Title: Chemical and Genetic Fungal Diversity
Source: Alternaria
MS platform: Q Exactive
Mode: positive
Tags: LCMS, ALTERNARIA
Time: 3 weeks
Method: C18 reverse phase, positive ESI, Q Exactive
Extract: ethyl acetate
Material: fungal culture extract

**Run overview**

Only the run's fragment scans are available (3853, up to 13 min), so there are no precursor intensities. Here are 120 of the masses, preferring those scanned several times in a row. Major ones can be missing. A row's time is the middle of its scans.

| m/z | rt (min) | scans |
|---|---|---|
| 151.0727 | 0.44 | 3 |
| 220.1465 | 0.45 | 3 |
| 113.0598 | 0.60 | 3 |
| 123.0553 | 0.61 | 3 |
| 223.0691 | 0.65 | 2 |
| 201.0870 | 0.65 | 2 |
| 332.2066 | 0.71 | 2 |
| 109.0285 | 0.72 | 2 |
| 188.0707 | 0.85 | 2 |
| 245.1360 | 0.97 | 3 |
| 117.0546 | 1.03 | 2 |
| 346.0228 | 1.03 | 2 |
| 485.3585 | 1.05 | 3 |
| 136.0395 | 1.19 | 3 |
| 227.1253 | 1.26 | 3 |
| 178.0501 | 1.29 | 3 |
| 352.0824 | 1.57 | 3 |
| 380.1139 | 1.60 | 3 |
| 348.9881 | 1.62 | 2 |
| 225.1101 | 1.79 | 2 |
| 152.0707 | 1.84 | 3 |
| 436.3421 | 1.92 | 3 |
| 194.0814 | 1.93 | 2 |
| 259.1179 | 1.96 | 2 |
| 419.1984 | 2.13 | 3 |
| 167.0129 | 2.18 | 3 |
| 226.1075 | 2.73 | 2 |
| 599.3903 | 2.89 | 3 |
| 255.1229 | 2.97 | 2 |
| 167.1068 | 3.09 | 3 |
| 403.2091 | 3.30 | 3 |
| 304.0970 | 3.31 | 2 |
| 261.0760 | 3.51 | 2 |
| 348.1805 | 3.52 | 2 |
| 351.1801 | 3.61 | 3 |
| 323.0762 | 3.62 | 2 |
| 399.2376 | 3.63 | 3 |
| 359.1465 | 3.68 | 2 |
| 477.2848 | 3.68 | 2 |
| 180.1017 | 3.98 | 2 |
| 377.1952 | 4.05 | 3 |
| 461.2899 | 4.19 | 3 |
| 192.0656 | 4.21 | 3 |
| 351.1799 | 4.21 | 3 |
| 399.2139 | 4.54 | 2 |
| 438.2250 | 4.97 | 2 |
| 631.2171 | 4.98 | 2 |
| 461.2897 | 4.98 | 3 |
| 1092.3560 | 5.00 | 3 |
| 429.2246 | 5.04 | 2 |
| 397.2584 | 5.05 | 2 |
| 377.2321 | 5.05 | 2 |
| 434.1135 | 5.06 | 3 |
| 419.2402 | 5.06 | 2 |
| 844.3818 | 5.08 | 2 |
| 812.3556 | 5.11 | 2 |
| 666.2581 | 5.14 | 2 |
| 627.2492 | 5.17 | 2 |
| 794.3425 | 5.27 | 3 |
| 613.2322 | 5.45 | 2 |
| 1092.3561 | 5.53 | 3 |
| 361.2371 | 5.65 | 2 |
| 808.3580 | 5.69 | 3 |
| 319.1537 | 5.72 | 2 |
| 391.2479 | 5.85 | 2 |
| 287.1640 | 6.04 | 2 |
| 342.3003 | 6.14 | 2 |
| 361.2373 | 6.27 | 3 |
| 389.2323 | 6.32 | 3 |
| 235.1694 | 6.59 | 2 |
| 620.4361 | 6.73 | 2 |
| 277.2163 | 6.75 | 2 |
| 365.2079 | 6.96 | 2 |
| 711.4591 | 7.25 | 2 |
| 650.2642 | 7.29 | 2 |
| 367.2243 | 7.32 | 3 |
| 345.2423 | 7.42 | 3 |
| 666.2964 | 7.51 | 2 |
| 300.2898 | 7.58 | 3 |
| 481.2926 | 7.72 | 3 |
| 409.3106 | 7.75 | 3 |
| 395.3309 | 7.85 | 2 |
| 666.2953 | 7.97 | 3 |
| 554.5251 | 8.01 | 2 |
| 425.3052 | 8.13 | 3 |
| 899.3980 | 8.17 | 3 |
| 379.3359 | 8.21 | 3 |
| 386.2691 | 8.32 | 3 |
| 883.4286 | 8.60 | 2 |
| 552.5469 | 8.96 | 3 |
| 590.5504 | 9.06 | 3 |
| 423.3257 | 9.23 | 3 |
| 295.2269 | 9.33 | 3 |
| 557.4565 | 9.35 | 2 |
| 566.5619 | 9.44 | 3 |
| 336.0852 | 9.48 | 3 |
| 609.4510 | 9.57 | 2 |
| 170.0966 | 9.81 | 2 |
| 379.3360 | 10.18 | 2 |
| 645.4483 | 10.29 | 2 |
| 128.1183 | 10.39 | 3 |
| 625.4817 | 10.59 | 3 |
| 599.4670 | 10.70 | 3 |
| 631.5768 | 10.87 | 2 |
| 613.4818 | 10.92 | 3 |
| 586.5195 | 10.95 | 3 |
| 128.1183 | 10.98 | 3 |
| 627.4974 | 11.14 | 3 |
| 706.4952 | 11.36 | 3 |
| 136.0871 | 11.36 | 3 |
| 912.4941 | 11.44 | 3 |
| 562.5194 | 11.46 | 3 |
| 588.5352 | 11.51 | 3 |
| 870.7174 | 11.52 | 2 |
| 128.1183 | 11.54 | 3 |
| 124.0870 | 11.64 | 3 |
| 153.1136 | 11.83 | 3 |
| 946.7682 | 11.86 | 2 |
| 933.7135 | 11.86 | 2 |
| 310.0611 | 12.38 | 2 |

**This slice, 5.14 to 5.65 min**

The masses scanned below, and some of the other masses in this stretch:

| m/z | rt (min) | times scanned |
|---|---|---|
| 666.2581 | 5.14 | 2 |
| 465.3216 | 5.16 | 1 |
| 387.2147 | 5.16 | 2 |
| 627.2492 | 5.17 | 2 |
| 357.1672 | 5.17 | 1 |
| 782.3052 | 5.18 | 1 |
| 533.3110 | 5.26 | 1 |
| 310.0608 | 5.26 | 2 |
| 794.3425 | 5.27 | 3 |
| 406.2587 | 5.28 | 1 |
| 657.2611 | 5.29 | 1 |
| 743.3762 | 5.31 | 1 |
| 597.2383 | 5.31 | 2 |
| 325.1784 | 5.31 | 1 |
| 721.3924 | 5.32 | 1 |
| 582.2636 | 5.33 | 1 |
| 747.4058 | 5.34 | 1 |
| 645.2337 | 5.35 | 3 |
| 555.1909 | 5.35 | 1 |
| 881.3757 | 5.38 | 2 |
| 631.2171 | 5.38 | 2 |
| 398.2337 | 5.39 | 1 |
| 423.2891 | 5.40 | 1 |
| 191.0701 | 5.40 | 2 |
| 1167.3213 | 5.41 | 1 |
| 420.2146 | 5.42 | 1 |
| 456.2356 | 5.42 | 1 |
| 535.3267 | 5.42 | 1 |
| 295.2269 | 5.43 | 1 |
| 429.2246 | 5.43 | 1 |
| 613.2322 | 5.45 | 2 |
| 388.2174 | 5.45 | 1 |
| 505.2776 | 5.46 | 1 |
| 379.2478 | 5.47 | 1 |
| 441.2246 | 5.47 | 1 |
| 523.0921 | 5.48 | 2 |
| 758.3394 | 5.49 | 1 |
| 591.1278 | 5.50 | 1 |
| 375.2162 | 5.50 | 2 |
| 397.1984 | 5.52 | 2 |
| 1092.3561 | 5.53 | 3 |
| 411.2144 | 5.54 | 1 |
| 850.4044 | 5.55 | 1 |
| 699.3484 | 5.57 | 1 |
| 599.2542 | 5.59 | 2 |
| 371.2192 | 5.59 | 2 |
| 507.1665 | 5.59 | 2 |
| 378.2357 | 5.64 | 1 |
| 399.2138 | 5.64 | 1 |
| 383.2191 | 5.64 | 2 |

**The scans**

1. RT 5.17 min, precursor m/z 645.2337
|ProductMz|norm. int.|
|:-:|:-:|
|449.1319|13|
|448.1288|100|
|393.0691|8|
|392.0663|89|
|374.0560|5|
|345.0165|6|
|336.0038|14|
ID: Ion formula probably C33H39O13+. The selected precursor is its M+2 isotope peak.

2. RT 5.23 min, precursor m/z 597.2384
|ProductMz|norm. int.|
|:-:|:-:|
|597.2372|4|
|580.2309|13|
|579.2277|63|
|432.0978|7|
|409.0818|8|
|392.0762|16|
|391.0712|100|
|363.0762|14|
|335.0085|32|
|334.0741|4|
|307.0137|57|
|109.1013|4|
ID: Losses from the precursor: H2O to 579.2277. No formula scored well. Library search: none.

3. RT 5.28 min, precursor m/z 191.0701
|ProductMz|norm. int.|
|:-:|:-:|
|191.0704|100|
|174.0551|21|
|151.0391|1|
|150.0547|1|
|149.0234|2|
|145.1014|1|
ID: The ion is C11H11O3+. A better scan would help confirm this.

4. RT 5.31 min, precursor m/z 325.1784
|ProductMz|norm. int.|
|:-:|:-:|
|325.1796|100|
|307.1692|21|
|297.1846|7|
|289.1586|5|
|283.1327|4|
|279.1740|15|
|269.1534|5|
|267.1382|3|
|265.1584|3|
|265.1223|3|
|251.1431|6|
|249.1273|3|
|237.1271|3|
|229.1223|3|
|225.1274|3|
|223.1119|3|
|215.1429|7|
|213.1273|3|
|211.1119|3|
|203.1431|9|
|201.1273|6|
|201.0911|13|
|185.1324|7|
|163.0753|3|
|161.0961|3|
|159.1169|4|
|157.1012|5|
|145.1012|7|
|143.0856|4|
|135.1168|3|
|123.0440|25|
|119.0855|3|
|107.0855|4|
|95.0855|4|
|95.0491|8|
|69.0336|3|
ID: The ion is C21H25O3+.
Peaks: 69.0336: C4H5O+ | 95.0491: C6H7O+ | 95.0855: C7H11+ | 107.0855: C8H11+ | 119.0855: C9H11+ | 123.0440: C7H7O2+ | 135.1168: C10H15+ | 143.0856: C11H11+ | 145.1012: C11H13+ | 157.1012: C12H13+ | 159.1169: C12H15+ | 161.0961: C11H13O+ | 163.0753: C10H11O2+ | 185.1324: C14H17+ | 201.0911: C13H13O2+ | 201.1273: C14H17O+ | 203.1431: C14H19O+ | 211.1119: C15H15O+ | 213.1273: C15H17O+ | 215.1429: C15H19O+ | 223.1119: C16H15O+ | 225.1274: C16H17O+ | 229.1223: C15H17O2+ loss of C6H8O | 237.1271: C17H17O+ loss of C4H8O2 | 249.1273: C18H17O+ loss of C3H8O2 | 251.1431: C18H19O+ loss of C3H6O2 | 265.1223: C18H17O2+ loss of C3H8O | 265.1584: C19H21O+ loss of C2H4O2 | 267.1382: C18H19O2+ loss of C3H6O | 269.1534: C18H21O2+ loss of C3H4O | 279.1740: C20H23O+ loss of CH2O2 | 283.1327: C18H19O3+ loss of C3H6 | 289.1586: C21H21O+ loss of 2 H2O | 297.1846: C20H25O2+ loss of CO | 307.1692: C21H23O2+ loss of H2O | 325.1796: precursor

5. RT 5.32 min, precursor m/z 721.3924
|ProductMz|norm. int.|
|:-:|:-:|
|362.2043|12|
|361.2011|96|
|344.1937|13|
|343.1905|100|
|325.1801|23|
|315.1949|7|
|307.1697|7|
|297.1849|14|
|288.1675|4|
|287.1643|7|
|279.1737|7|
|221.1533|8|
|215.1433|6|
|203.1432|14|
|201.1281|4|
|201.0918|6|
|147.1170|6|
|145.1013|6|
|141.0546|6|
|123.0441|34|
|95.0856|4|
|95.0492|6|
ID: The ion is C42H57O10+.
Peaks: 95.0492: C6H7O+ | 95.0856: C7H11+ | 123.0441: C7H7O2+ | 141.0546: C7H9O3+ | 145.1013: C11H13+ | 147.1170: C11H15+ | 201.0918: C13H13O2+ | 201.1281: C14H17O+ | 203.1432: C14H19O+ | 215.1433: C15H19O+ | 221.1533: C14H21O2+ | 279.1737: C20H23O+ | 287.1643: C18H23O3+ | 297.1849: C20H25O2+ | 307.1697: C21H23O2+ | 315.1949: C20H27O3+ | 325.1801: C21H25O3+ | 343.1905: C21H27O4+ | 361.2011: C21H29O5+

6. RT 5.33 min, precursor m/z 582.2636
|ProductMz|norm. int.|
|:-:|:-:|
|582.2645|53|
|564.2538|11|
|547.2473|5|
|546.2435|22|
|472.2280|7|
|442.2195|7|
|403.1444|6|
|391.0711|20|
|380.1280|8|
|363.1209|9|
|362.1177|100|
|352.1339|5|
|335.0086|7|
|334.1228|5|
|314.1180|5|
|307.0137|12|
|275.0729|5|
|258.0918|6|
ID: Ion C29H34F2N7O4+; neutral C29H33F2N7O4, RDBE 16; structure open.
Peaks: 275.0729: C16H8FN4+ | 334.1228: C14H14F2N7O+ | 391.0711: C19H10FN5O4+• | 472.2280: C23H28F2N7O2+ | 546.2435: C29H30F2N7O2+ loss of 2 H2O | 564.2538: C29H32F2N7O3+ loss of H2O | 582.2645: precursor

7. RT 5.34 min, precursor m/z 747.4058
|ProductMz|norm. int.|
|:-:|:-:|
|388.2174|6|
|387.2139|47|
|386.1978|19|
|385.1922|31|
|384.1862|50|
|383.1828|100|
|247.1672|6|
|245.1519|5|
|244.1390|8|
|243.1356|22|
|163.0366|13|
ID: Ion formula probably C42H60NaO10+.
Peaks: 163.0366: C7H8NaO3+ | 243.1356: C14H20NaO2+ | 245.1519: C14H22NaO2+ | 247.1672: C14H24NaO2+ | 383.1828: C21H28NaO5+ | 387.2139: C21H32NaO5+

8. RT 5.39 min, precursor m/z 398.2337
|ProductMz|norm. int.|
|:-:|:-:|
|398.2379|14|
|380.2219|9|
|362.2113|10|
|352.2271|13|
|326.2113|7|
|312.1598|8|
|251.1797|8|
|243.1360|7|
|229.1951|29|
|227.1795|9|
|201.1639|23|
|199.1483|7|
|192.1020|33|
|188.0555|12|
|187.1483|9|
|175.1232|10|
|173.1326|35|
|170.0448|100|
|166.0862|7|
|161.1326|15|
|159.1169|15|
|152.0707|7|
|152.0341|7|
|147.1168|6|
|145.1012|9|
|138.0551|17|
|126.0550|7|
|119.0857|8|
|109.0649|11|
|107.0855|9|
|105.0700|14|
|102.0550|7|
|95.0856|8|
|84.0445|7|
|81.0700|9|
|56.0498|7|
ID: Ion C24H32NO4+, likely [M+H]+ of C24H31NO4; structure open.
Structure candidates for C24H31NO4 [M+H]+, most likely first: CC=CC=CC1C=CC2CC(C)CCC2C1(C)C(=O)c1c(O)[nH]c(C(C)=O)c1O: 8% | Altercrasin E, CC=CC1C=C2C=CC3CC(C)CCC3C2(C)C(=O)C12C(=O)NC(C(C)O)C2=O: 5% | something else: 87%
Peaks: 56.0498: C3H6N+ | 81.0700: C6H9+ | 84.0445: C4H6NO+ | 95.0856: C7H11+ | 102.0550: C4H8NO2+ | 105.0700: C8H9+ | 107.0855: C8H11+ | 109.0649: C7H9O+ | 119.0857: C9H11+ | 126.0550: C6H8NO2+ | 138.0551: C7H8NO2+ | 145.1012: C11H13+ | 147.1168: C11H15+ | 152.0341: C7H6NO3+ | 152.0707: C8H10NO2+ | 159.1169: C12H15+ | 161.1326: C12H17+ | 166.0862: C9H12NO2+ | 170.0448: C7H8NO4+ | 173.1326: C13H17+ | 187.1483: C14H19+ | 192.1020: C11H14NO2+ | 199.1483: C15H19+ | 201.1639: C15H21+ | 227.1795: C17H23+ | 229.1951: C17H25+ | 251.1797: C19H23+ | 312.1598: C19H22NO3+ loss of C5H10O | 326.2113: C21H28NO2+ loss of C3H4O2 | 352.2271: C23H30NO2+ loss of CH2O2 | 362.2113: C24H28NO2+ loss of 2 H2O | 380.2219: C24H30NO3+ loss of H2O

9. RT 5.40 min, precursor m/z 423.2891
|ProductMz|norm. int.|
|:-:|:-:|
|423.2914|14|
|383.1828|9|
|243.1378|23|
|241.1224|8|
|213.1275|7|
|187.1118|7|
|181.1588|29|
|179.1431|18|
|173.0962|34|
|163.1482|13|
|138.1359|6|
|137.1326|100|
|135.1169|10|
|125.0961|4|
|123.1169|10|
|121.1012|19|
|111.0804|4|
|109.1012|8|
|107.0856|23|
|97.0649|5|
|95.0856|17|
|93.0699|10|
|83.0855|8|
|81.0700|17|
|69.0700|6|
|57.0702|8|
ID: Ion formula probably C28H39O3+.
Peaks: 57.0702: C4H9+ | 69.0700: C5H9+ | 81.0700: C6H9+ | 83.0855: C6H11+ | 93.0699: C7H9+ | 95.0856: C7H11+ | 97.0649: C6H9O+ | 107.0856: C8H11+ | 109.1012: C8H13+ | 111.0804: C7H11O+ | 123.1169: C9H15+ | 125.0961: C8H13O+ | 135.1169: C10H15+ | 137.1326: C10H17+ | 163.1482: C12H19+ | 173.0962: C12H13O+ | 179.1431: C12H19O+ | 181.1588: C12H21O+ | 187.1118: C13H15O+ | 213.1275: C15H17O+ | 241.1224: C16H17O2+ | 243.1378: C16H19O2+ | 423.2914: precursor

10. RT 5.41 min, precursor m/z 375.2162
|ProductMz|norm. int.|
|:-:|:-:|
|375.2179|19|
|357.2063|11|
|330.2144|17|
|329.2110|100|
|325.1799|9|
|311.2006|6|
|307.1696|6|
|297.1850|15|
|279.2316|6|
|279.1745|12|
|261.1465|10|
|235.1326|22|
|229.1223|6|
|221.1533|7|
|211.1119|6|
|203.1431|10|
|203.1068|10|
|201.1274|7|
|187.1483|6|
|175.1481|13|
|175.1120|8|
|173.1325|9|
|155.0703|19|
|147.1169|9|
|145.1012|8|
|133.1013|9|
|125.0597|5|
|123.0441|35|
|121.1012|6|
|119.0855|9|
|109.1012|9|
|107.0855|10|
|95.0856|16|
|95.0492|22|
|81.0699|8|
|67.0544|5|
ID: The ion is C22H31O5+.
Peaks: 67.0544: C5H7+ | 81.0699: C6H9+ | 95.0492: C6H7O+ | 95.0856: C7H11+ | 107.0855: C8H11+ | 109.1012: C8H13+ | 119.0855: C9H11+ | 123.0441: C7H7O2+ | 125.0597: C7H9O2+ | 133.1013: C10H13+ | 145.1012: C11H13+ | 147.1169: C11H15+ | 155.0703: C8H11O3+ | 173.1325: C13H17+ | 175.1120: C12H15O+ | 175.1481: C13H19+ | 187.1483: C14H19+ | 201.1274: C14H17O+ | 203.1068: C13H15O2+ | 203.1431: C14H19O+ | 211.1119: C15H15O+ | 221.1533: C14H21O2+ | 229.1223: C15H17O2+ | 235.1326: C14H19O3+ | 279.1745: C20H23O+ | 297.1850: C20H25O2+ loss of C2H6O3 | 307.1696: C21H23O2+ | 311.2006: C21H27O2+ loss of CH2O2 + H2O | 325.1799: C21H25O3+ | 329.2110: C21H29O3+ loss of CH2O2 | 357.2063: C22H29O4+ loss of H2O | 375.2179: precursor

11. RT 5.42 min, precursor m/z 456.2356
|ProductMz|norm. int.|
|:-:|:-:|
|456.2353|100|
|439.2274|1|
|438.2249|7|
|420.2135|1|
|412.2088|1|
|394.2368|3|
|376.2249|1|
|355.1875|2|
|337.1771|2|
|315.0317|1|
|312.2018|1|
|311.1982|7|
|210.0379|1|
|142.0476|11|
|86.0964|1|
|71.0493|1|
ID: Ion C24H35NNaO6+, likely [M+Na]+ of C24H35NO6; structure open.
Peaks: 71.0493: C4H7O+ | 86.0964: C5H12N+ | 142.0476: C4H9NNaO3+ | 210.0379: C7H9NNaO5+ | 311.1982: C19H28NaO2+ | 337.1771: C20H26NaO3+ | 355.1875: C20H28NaO4+ | 376.2249: C23H31NNaO2+ loss of CH4O4 | 394.2368: C23H33NNaO3+ loss of CH2O3 | 412.2088: C22H31NNaO5+ loss of C2H4O | 438.2249: C24H33NNaO5+ loss of H2O | 456.2353: precursor

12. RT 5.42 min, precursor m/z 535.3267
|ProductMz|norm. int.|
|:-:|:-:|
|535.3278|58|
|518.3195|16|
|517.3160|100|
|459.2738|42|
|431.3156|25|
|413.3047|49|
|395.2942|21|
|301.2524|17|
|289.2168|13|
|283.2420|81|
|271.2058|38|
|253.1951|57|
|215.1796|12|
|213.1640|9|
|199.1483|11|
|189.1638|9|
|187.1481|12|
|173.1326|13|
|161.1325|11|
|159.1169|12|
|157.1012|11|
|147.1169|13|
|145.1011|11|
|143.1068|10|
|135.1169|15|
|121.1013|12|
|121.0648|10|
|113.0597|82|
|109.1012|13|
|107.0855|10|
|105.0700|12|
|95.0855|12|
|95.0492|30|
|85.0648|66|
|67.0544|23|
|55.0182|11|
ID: The ion is C30H47O8+. Class: Steroids and steroid derivatives.
Peaks: 55.0182: C3H3O+ | 67.0544: C5H7+ | 85.0648: C5H9O+ | 95.0492: C6H7O+ | 95.0855: C7H11+ | 105.0700: C8H9+ | 107.0855: C8H11+ | 109.1012: C8H13+ | 113.0597: C6H9O2+ | 121.0648: C8H9O+ | 135.1169: C10H15+ | 143.1068: C8H15O2+ | 145.1011: C11H13+ | 147.1169: C11H15+ | 157.1012: C12H13+ | 159.1169: C12H15+ | 161.1325: C12H17+ | 173.1326: C13H17+ | 187.1481: C14H19+ | 189.1638: C14H21+ | 199.1483: C15H19+ | 213.1640: C16H21+ | 215.1796: C16H23+ | 253.1951: C19H25+ | 271.2058: C19H27O+ | 283.2420: C21H31+ | 289.2168: C19H29O2+ | 301.2524: C21H33O+ | 395.2942: C27H39O2+ | 413.3047: C27H41O3+ | 431.3156: C27H43O4+ | 459.2738: C27H39O6+ loss of C3H8O2 | 517.3160: C30H45O7+ loss of H2O | 535.3278: precursor

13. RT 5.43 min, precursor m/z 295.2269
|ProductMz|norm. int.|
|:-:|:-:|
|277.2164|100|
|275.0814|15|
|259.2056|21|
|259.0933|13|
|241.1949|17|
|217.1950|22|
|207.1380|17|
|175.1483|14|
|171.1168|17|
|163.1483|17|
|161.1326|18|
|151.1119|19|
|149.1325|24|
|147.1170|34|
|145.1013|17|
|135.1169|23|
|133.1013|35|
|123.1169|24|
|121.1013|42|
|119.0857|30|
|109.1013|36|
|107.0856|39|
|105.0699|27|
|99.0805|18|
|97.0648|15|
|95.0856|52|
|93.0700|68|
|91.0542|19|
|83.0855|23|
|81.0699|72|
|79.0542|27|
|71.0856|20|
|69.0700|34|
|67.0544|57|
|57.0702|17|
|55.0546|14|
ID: The ion is C18H31O3+.
Peaks: 55.0546: C4H7+ | 57.0702: C4H9+ | 67.0544: C5H7+ | 69.0700: C5H9+ | 71.0856: C5H11+ | 79.0542: C6H7+ | 81.0699: C6H9+ | 83.0855: C6H11+ | 91.0542: C7H7+ | 93.0700: C7H9+ | 95.0856: C7H11+ | 97.0648: C6H9O+ | 99.0805: C6H11O+ | 105.0699: C8H9+ | 107.0856: C8H11+ | 109.1013: C8H13+ | 119.0857: C9H11+ | 123.1169: C9H15+ | 133.1013: C10H13+ | 135.1169: C10H15+ | 145.1013: C11H13+ | 147.1170: C11H15+ | 149.1325: C11H17+ | 151.1119: C10H15O+ | 161.1326: C12H17+ | 163.1483: C12H19+ | 175.1483: C13H19+ | 207.1380: C13H19O2+ loss of C5H12O | 217.1950: C16H25+ loss of C2H6O3 | 241.1949: C18H25+ loss of 3 H2O | 259.2056: C18H27O+ loss of 2 H2O | 277.2164: C18H29O2+ loss of H2O

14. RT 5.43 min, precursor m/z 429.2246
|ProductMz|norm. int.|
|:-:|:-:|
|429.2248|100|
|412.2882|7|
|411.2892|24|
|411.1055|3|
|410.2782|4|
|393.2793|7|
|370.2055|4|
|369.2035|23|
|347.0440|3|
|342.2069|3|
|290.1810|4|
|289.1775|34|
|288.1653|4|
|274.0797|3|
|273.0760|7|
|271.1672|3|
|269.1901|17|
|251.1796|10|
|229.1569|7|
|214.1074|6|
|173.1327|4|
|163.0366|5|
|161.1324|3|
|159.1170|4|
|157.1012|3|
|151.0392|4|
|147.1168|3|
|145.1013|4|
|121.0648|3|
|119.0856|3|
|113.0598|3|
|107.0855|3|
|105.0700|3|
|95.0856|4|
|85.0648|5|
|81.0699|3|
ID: Ion C23H34NaO6+, likely [M+Na]+ of C23H34O6; structure open.
Peaks: 81.0699: C6H9+ | 85.0648: C5H9O+ | 95.0856: C7H11+ | 105.0700: C8H9+ | 107.0855: C8H11+ | 113.0598: C6H9O2+ | 119.0856: C9H11+ | 121.0648: C8H9O+ | 145.1013: C11H13+ | 147.1168: C11H15+ | 151.0392: C8H7O3+ | 157.1012: C12H13+ | 159.1170: C12H15+ | 161.1324: C12H17+ | 163.0366: C7H8NaO3+ | 173.1327: C13H17+ | 229.1569: C14H22NaO+ | 251.1796: C19H23+ | 269.1901: C19H25O+ | 271.1672: C16H24NaO2+ | 289.1775: C16H26NaO3+ | 369.2035: C21H30NaO4+ loss of C2H4O2 | 429.2248: precursor

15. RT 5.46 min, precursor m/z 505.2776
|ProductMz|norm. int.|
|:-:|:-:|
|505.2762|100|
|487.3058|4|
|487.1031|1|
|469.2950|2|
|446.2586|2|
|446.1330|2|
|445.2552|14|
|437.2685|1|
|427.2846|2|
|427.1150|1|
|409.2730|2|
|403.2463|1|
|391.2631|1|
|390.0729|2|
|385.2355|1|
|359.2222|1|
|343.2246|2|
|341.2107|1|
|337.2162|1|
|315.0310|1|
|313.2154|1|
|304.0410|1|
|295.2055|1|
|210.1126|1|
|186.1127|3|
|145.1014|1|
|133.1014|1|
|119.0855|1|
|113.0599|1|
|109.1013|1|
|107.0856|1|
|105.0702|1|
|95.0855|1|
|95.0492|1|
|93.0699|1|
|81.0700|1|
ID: The ion is C26H42NaO8+.
Peaks: 81.0700: C6H9+ | 93.0699: C7H9+ | 95.0492: C6H7O+ | 95.0855: C7H11+ | 105.0702: C8H9+ | 107.0856: C8H11+ | 109.1013: C8H13+ | 113.0599: C6H9O2+ | 119.0855: C9H11+ | 133.1014: C10H13+ | 145.1014: C11H13+ | 313.2154: C21H29O2+ | 337.2162: C23H29O2+ | 343.2246: C20H32NaO3+ | 359.2222: C22H31O4+ | 385.2355: C22H34NaO4+ | 403.2463: C22H36NaO5+ | 409.2730: C25H38NaO3+ loss of CH4O5 | 445.2552: C24H38NaO6+ loss of C2H4O2 | 505.2762: precursor

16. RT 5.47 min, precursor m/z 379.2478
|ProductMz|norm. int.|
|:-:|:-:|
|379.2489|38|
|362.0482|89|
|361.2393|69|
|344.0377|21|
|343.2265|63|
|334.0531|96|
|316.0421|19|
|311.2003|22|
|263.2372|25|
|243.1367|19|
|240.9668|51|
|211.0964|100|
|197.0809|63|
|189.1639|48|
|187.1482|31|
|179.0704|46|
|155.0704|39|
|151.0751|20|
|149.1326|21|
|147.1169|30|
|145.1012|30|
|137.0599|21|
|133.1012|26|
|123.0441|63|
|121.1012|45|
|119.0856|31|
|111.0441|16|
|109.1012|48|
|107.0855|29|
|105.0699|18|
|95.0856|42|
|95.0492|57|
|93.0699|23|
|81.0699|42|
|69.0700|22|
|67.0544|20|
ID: Ion C22H35O5+, likely [M+H]+ of C22H34O5; structure open.
Peaks: 67.0544: C5H7+ | 69.0700: C5H9+ | 81.0699: C6H9+ | 93.0699: C7H9+ | 95.0492: C6H7O+ | 95.0856: C7H11+ | 105.0699: C8H9+ | 107.0855: C8H11+ | 109.1012: C8H13+ | 111.0441: C6H7O2+ | 119.0856: C9H11+ | 123.0441: C7H7O2+ | 133.1012: C10H13+ | 137.0599: C8H9O2+ | 145.1012: C11H13+ | 147.1169: C11H15+ | 149.1326: C11H17+ | 151.0751: C9H11O2+ | 155.0704: C8H11O3+ | 179.0704: C10H11O3+ | 187.1482: C14H19+ | 189.1639: C14H21+ | 197.0809: C10H13O4+ | 211.0964: C11H15O4+ | 263.2372: C18H31O+ | 311.2003: C21H27O2+ | 343.2265: C22H31O3+ loss of 2 H2O | 379.2489: precursor

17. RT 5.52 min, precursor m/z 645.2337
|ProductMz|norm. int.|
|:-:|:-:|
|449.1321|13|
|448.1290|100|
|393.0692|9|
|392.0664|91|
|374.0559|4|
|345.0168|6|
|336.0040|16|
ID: Ion formula probably C33H39O13+. The selected precursor is its M+2 isotope peak.

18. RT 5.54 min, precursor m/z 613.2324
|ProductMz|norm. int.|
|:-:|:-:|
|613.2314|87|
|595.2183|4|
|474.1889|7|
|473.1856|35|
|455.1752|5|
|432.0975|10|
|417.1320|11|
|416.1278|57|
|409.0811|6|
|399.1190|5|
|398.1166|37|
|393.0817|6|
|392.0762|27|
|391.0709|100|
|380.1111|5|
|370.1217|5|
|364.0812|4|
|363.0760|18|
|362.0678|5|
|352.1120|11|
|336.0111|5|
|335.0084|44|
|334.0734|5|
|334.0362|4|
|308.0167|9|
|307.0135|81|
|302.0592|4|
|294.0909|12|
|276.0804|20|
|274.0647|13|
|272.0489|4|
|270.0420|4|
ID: No formula scored well. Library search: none.

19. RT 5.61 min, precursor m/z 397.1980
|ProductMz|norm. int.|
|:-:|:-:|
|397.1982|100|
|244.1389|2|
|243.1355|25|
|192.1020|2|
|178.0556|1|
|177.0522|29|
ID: Ion C22H30NaO5+, likely [M+Na]+ of C22H30O5; structure open.
Peaks: 177.0522: C8H10NaO3+ | 243.1355: C14H20NaO2+ | 397.1982: precursor

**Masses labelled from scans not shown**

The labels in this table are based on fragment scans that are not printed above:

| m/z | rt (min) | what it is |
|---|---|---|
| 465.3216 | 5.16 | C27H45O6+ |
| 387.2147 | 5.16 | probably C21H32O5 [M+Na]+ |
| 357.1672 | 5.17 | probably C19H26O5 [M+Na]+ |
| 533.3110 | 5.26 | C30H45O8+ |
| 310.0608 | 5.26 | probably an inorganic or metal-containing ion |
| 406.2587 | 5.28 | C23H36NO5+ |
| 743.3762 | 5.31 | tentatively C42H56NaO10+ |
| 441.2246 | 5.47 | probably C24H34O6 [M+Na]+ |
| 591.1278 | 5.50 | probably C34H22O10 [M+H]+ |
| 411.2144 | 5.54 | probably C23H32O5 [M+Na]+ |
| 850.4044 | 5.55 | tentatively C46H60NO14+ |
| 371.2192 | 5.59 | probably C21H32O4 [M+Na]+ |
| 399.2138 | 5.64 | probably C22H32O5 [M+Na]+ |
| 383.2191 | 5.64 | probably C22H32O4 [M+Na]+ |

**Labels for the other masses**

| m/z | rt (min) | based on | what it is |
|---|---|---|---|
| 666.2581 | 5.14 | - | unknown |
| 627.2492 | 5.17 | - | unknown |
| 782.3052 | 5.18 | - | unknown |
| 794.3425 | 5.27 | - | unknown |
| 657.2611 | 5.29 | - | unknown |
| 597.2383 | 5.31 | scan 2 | unknown |
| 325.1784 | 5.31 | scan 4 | C21H25O3+ |
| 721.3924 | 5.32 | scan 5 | C42H57O10+ |
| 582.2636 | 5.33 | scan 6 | C29H34F2N7O4+ |
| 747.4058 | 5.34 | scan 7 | tentatively C42H60NaO10+ |
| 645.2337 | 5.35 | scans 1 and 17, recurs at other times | perhaps an isotope peak of C33H39O13+ (perhaps background, or a peak's tail) |
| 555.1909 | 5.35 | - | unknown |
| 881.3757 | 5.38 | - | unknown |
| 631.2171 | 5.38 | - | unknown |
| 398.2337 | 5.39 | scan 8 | probably C24H31NO4 [M+H]+ |
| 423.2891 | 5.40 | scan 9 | tentatively C28H39O3+ |
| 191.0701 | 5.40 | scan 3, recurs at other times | probably C11H11O3+ (perhaps background, or a peak's tail) |
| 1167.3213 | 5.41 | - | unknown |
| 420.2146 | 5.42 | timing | probably [M+Na]+ of the molecule that gives 398.2337 (C24H31NO4) |
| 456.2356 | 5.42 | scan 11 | probably C24H35NO6 [M+Na]+ |
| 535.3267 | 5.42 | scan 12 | C30H47O8+ |
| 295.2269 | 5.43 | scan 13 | C18H31O3+ |
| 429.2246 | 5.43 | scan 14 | probably C23H34O6 [M+Na]+ |
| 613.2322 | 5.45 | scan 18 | unknown |
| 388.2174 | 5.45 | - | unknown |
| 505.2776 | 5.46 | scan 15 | C26H42NaO8+ |
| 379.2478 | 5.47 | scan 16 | probably C22H34O5 [M+H]+ |
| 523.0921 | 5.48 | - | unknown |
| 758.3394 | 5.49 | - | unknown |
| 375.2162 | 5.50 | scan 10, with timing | probably [M+H]+ of the molecule that gives 397.1984 (C22H30O5) |
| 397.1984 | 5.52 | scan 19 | probably C22H30O5 [M+Na]+ |
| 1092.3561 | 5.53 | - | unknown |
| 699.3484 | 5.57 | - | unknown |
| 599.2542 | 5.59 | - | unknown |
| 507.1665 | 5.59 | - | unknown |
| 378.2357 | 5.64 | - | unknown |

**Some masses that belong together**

- At 5.39 min, 2 masses probably come from one molecule, C24H31NO4: 398.2337 [M+H]+ and 420.2146 [M+Na]+.
- At 5.52 min, 2 masses probably come from one molecule, C22H30O5: 397.1984 [M+Na]+ and 375.2162 [M+H]+.